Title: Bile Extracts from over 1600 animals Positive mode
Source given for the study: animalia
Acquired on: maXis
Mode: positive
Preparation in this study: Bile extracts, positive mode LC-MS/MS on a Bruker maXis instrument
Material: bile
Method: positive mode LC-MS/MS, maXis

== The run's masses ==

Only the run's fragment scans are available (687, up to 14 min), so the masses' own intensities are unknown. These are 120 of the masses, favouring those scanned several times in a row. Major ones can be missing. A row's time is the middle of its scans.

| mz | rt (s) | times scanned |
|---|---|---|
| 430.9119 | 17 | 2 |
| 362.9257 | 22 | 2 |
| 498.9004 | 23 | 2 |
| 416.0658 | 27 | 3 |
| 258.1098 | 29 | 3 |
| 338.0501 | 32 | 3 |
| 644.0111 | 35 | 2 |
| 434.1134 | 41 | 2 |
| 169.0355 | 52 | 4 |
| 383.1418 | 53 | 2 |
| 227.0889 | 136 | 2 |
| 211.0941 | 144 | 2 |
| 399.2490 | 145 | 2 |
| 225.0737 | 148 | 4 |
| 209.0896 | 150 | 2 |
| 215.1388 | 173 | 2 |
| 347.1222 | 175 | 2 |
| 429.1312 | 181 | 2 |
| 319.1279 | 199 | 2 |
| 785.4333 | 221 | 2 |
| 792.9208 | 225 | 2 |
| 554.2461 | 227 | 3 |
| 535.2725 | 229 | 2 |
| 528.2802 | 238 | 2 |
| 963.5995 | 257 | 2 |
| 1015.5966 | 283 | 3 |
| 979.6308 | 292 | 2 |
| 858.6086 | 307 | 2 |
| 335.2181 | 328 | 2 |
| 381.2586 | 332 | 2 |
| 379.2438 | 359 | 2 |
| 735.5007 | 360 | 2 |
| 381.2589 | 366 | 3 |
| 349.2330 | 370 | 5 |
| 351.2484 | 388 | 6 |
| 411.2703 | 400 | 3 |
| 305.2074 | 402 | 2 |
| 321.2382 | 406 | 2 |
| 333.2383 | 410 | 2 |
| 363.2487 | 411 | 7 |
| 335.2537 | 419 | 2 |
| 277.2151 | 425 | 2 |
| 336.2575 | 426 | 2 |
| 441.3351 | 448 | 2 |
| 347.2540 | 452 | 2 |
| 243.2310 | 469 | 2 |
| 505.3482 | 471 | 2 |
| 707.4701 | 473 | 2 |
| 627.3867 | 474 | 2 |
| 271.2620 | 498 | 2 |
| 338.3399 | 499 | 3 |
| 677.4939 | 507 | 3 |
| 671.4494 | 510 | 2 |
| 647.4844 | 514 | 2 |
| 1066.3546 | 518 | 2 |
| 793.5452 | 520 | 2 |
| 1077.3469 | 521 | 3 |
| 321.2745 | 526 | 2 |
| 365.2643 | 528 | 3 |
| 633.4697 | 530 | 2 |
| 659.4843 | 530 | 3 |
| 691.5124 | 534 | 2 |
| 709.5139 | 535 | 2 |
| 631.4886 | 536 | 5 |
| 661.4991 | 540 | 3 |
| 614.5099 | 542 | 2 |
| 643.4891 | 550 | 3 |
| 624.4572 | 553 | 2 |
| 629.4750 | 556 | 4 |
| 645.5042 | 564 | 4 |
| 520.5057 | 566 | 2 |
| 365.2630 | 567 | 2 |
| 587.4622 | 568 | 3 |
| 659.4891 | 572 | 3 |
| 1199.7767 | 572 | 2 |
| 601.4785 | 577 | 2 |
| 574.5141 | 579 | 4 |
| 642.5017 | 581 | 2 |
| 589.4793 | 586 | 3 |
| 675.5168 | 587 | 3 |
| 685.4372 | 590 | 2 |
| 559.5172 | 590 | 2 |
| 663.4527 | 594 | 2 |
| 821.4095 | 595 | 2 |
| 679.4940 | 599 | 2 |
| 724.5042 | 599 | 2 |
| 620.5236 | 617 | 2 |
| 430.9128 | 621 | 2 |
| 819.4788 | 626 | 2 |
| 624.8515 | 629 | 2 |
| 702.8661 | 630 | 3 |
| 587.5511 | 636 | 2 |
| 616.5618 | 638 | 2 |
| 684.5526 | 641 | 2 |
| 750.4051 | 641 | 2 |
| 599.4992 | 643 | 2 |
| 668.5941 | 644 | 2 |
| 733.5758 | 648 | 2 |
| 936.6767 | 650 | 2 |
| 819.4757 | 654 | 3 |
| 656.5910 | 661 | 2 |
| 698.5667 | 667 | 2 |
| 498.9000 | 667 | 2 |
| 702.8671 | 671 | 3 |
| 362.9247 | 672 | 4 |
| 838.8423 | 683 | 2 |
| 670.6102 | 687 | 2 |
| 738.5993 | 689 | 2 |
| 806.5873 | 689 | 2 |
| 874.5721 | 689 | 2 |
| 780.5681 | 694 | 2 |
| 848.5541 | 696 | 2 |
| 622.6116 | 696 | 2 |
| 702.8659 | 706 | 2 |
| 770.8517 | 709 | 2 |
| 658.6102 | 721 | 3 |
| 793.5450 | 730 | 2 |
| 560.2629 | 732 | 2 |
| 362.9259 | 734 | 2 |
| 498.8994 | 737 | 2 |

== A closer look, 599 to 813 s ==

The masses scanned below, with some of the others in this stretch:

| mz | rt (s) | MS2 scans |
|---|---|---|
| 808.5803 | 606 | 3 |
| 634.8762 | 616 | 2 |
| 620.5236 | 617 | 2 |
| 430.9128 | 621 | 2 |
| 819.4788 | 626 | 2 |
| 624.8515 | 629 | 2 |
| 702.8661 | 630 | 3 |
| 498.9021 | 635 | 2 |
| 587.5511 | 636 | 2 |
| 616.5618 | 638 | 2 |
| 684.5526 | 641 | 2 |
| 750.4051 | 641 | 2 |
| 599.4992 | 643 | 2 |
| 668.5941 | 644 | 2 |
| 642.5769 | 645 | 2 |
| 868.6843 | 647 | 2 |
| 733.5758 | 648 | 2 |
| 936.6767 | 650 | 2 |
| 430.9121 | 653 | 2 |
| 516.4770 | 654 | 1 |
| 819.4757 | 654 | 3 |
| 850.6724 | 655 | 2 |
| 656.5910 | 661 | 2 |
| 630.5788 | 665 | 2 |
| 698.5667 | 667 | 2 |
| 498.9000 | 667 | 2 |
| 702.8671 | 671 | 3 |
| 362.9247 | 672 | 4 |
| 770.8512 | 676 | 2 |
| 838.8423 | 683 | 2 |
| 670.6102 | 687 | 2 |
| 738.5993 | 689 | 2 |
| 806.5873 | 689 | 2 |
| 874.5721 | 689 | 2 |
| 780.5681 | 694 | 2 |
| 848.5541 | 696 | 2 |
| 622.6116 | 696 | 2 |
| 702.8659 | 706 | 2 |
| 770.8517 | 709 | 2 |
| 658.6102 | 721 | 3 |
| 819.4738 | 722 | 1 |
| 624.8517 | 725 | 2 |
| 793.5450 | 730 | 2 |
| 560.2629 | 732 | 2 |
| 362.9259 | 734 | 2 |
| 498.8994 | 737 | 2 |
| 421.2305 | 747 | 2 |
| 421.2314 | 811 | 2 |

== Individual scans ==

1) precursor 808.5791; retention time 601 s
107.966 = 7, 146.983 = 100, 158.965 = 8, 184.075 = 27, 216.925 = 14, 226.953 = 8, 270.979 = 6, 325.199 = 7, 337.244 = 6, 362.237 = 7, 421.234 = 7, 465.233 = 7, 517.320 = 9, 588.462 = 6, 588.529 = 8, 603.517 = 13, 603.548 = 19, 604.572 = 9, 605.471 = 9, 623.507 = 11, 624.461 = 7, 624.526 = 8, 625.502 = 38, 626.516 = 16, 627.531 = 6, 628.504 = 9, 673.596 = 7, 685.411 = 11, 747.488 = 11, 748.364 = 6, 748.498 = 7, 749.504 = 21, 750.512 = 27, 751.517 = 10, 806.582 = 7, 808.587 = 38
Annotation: Tentatively the lipid PC 38:5 (C46H82NO8P, [M+H]+). (p = 0.59).
Peak assignments:
- 146.983: C4H4O4P+
- 325.199: C18H29O5+
- 588.462: C36H62NO5+
- 623.507: C41H67O4+
- 624.461: C32H67NO8P+
- 749.504: C43H74O8P+ loss of C3H9N
- 750.512: C42H73NO8P+ loss of C4H10

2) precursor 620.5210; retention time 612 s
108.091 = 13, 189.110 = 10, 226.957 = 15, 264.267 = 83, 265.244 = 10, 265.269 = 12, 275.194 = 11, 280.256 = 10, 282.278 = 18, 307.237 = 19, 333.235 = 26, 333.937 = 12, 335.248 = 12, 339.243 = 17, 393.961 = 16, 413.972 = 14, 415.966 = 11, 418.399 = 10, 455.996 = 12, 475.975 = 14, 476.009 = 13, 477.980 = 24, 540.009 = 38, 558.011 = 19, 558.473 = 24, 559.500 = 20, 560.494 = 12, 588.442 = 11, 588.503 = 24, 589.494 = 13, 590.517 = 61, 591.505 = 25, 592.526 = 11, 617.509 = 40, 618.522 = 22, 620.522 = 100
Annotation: Tentative composition C38H70NO5+.

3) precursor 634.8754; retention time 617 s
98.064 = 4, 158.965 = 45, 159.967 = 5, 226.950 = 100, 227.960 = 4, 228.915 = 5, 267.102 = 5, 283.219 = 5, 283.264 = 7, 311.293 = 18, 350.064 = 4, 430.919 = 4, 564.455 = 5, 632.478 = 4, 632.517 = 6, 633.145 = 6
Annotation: Reads as salt cluster ion. (p = 0.80)

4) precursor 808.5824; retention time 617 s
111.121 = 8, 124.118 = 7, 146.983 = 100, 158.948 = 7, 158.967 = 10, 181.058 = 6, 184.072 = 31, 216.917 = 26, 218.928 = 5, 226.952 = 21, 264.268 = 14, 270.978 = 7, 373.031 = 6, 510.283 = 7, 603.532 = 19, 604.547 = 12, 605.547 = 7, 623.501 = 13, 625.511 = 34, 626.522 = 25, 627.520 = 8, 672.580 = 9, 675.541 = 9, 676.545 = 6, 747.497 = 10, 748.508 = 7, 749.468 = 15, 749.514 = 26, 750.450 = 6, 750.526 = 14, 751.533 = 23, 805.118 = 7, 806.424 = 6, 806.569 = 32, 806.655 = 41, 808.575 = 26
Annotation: Probably PC 38:5, C46H82NO8P, as [M+H]+. (p = 0.76).
Peak assignments:
- 146.983: C4H4O4P+
- 158.948: C4O5P+
- 158.967: CH4O7P+
- 184.072: C5H15NO4P+
- 264.268: C18H34N+
- 603.532: C39H71O4+
- 605.547: C39H73O4+
- 676.545: C41H75NO4P+
- 749.514: C43H74O8P+ loss of C3H9N
- 751.533: C43H76O8P+ loss of C3H7N
- 808.575: precursor

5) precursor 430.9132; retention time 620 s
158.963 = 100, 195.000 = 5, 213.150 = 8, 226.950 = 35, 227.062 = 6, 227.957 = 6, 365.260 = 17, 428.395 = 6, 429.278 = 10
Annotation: Reads as salt cluster ion. (p = 0.95)

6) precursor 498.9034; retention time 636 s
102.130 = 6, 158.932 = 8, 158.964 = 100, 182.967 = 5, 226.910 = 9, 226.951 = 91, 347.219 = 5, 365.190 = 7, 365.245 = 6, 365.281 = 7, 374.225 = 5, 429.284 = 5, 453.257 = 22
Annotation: Reads as salt cluster ion. (p = 0.59)

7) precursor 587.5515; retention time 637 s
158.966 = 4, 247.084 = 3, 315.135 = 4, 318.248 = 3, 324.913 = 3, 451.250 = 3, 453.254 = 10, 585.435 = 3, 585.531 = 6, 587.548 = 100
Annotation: Reads as inorganic or metal-containing ion. This scan alone may not settle the call. (p = 0.76)

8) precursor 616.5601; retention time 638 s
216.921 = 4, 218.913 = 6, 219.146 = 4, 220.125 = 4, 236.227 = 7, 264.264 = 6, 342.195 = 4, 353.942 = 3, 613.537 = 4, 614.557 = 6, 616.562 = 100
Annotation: Tentative composition C40H74NO3+. This scan alone may not settle the call.

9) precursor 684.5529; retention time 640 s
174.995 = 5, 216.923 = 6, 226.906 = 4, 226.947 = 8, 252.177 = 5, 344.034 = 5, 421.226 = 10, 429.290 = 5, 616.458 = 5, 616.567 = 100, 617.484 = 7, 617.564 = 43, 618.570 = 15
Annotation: Reads as inorganic or metal-containing ion. (p = 0.80)

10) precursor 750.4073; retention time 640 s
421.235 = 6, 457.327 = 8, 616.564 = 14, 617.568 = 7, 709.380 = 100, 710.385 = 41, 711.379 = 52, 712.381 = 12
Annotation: Formula candidates: C39H60NO13+ 0.13. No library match.

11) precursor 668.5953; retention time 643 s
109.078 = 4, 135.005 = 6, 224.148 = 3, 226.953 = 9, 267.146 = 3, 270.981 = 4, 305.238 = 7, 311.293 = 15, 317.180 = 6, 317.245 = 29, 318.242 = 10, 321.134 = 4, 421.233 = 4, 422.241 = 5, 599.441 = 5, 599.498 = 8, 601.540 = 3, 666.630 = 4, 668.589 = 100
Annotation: Tentative composition C44H78NO3+. This scan alone may not settle the call.

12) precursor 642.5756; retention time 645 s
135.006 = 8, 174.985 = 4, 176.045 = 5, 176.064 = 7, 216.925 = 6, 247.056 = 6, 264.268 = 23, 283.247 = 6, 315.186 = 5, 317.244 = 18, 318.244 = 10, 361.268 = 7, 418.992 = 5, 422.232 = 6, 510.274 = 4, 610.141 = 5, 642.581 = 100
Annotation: Tentatively the lipid Cer 42:5;O2 (C42H75NO3, [M+H]+). This scan alone may not settle the call. (p = 0.68).
Peak assignments:
- 264.268: C18H34N+
- 317.244: C21H33O2+
- 318.244: C20H32NO2+
- 642.581: precursor

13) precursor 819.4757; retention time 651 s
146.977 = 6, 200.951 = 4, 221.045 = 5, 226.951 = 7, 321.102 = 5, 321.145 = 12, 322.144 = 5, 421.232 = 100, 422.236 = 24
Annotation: Composition C36H78NaO14P2+; not identified further. (p = 0.97). Likely class: Organic phosphoric acids and derivatives.
Peak assignments:
- 226.951: C4H5O7P2+

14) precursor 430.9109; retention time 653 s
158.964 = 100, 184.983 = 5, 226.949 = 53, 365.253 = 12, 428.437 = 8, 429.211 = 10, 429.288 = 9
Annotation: Reads as salt cluster ion. (p = 0.80)

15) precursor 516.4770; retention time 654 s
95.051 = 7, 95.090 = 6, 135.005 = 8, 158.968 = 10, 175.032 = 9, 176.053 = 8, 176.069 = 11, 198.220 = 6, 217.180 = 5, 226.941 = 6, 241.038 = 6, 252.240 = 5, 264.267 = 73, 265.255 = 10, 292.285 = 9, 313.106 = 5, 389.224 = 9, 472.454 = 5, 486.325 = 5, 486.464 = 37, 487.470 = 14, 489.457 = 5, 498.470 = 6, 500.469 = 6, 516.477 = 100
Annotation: The fragments point to ceramide: Cer 18:1;O2/16:2, C34H63NO3, [M+H-H2O]+.
Peak assignments:
- 198.220: C13H28N+
- 264.267: C18H34N+
- 472.454: C32H58NO+ loss of C2H4O
- 486.464: C33H60NO+ loss of CH2O
- 498.470: C34H60NO+ loss of H2O
- 516.477: precursor

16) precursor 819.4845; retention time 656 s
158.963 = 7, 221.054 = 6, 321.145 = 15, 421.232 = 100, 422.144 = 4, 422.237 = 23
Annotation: Composition C36H78NaO14P2+; not identified further. (p = 0.97) Likely class: Organic phosphoric acids and derivatives.

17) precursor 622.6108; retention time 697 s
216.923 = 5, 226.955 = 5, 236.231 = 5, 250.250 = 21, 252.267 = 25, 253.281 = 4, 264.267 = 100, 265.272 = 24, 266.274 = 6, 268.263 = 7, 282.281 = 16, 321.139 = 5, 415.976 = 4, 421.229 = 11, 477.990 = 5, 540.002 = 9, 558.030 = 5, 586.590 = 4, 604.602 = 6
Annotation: Cer 18:1;O2/22:0, C40H79NO3, [M+H]+; ceramide by its class-specific fragments. Double-bond positions are not determined.
Peak assignments:
- 250.250: C17H32N+
- 252.267: C17H34N+
- 264.267: C18H34N+
- 268.263: C17H34NO+
- 282.281: C18H36NO+
- 586.590: C40H76NO+ loss of 2 H2O
- 604.602: C40H78NO2+ loss of H2O

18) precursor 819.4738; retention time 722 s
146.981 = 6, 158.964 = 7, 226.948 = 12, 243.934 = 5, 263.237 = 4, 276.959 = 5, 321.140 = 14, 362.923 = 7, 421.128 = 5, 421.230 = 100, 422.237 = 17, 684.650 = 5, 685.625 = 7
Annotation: Tentative composition C36H78NaO14P2+. (p = 0.74).
Peak assignments:
- 263.237: C18H31O+

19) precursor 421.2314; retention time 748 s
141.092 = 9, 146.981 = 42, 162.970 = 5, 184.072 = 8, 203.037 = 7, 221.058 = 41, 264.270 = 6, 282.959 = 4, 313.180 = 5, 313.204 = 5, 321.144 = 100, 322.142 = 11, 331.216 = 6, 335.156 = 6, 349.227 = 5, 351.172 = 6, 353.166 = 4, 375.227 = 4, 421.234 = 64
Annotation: C18H39O7P, [M+Na]+: Tri(butoxyethyl)phosphate or an isomer (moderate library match). CCCCOCCOP(=O)(OCCOCCCC)OCCOCCCC.
Peak assignments:
- 146.981: C2H5NaO4P+
- 321.144: C12H27NaO6P+
- 421.234: precursor

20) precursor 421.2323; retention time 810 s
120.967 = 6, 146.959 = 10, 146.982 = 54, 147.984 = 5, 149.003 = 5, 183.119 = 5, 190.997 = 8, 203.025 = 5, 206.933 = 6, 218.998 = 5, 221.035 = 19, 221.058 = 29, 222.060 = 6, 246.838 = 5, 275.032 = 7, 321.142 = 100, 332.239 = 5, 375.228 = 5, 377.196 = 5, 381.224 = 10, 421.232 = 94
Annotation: Level 3: C18H39O7P | [M+Na]+ | Tri(butoxyethyl)phosphate or isomer | CCCCOCCOP(=O)(OCCOCCCC)OCCOCCCC.
Peak assignments:
- 120.967: C2H2O4P+
- 146.982: C2H5NaO4P+
- 321.142: C12H27NaO6P+
- 421.232: precursor

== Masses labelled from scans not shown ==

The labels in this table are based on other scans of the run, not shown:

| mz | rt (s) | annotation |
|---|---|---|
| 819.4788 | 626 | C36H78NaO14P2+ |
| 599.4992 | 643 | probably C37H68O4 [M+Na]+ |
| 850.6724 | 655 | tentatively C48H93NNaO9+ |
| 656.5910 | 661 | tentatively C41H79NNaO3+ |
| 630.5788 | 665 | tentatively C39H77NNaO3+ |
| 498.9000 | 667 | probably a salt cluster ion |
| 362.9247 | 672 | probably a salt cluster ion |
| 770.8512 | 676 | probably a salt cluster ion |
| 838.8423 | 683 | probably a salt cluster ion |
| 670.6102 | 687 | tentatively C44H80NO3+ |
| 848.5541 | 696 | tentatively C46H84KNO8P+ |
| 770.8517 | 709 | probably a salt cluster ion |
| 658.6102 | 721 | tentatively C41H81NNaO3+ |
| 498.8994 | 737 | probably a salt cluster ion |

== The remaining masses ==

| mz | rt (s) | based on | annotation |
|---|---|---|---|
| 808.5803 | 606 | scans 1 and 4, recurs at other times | likely PC 38:5, C46H82NO8P [M+H]+ (perhaps background, or a peak's tail) |
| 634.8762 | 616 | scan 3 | probably a salt cluster ion |
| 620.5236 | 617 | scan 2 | tentatively C38H70NO5+ |
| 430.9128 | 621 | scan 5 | probably a salt cluster ion |
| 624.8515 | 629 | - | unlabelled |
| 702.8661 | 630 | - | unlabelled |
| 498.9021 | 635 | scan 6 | probably a salt cluster ion |
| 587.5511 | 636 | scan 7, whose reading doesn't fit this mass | unlabelled |
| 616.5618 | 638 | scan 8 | tentatively C40H74NO3+ |
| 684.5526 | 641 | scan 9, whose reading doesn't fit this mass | unlabelled |
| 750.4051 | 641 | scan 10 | unlabelled |
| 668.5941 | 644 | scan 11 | tentatively C44H78NO3+ |
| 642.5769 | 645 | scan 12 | tentatively Cer 42:5;O2, C42H75NO3 [M+H]+ |
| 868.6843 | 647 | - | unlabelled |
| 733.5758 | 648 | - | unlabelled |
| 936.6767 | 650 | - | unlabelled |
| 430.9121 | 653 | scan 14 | probably a salt cluster ion |
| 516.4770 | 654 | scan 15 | Cer 18:1;O2/16:2, C34H63NO3 [M+H-H2O]+ |
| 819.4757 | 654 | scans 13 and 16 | C36H78NaO14P2+ |
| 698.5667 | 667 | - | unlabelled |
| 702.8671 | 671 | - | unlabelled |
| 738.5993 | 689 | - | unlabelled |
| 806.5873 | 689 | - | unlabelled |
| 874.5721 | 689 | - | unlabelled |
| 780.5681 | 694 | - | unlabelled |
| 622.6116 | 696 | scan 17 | Cer 18:1;O2/22:0, C40H79NO3 [M+H]+ |
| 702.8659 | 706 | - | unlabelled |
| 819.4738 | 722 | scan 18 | tentatively C36H78NaO14P2+ |
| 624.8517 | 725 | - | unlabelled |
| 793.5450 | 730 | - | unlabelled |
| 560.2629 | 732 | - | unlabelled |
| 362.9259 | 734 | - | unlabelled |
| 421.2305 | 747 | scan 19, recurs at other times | tentatively Tri(butoxyethyl)phosphate or an isomer, C18H39O7P [M+Na]+, usually a lab contaminant (perhaps background, or a peak's tail) |
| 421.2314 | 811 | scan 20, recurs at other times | tentatively Tri(butoxyethyl)phosphate or an isomer, C18H39O7P [M+Na]+, usually a lab contaminant (perhaps background, or a peak's tail) |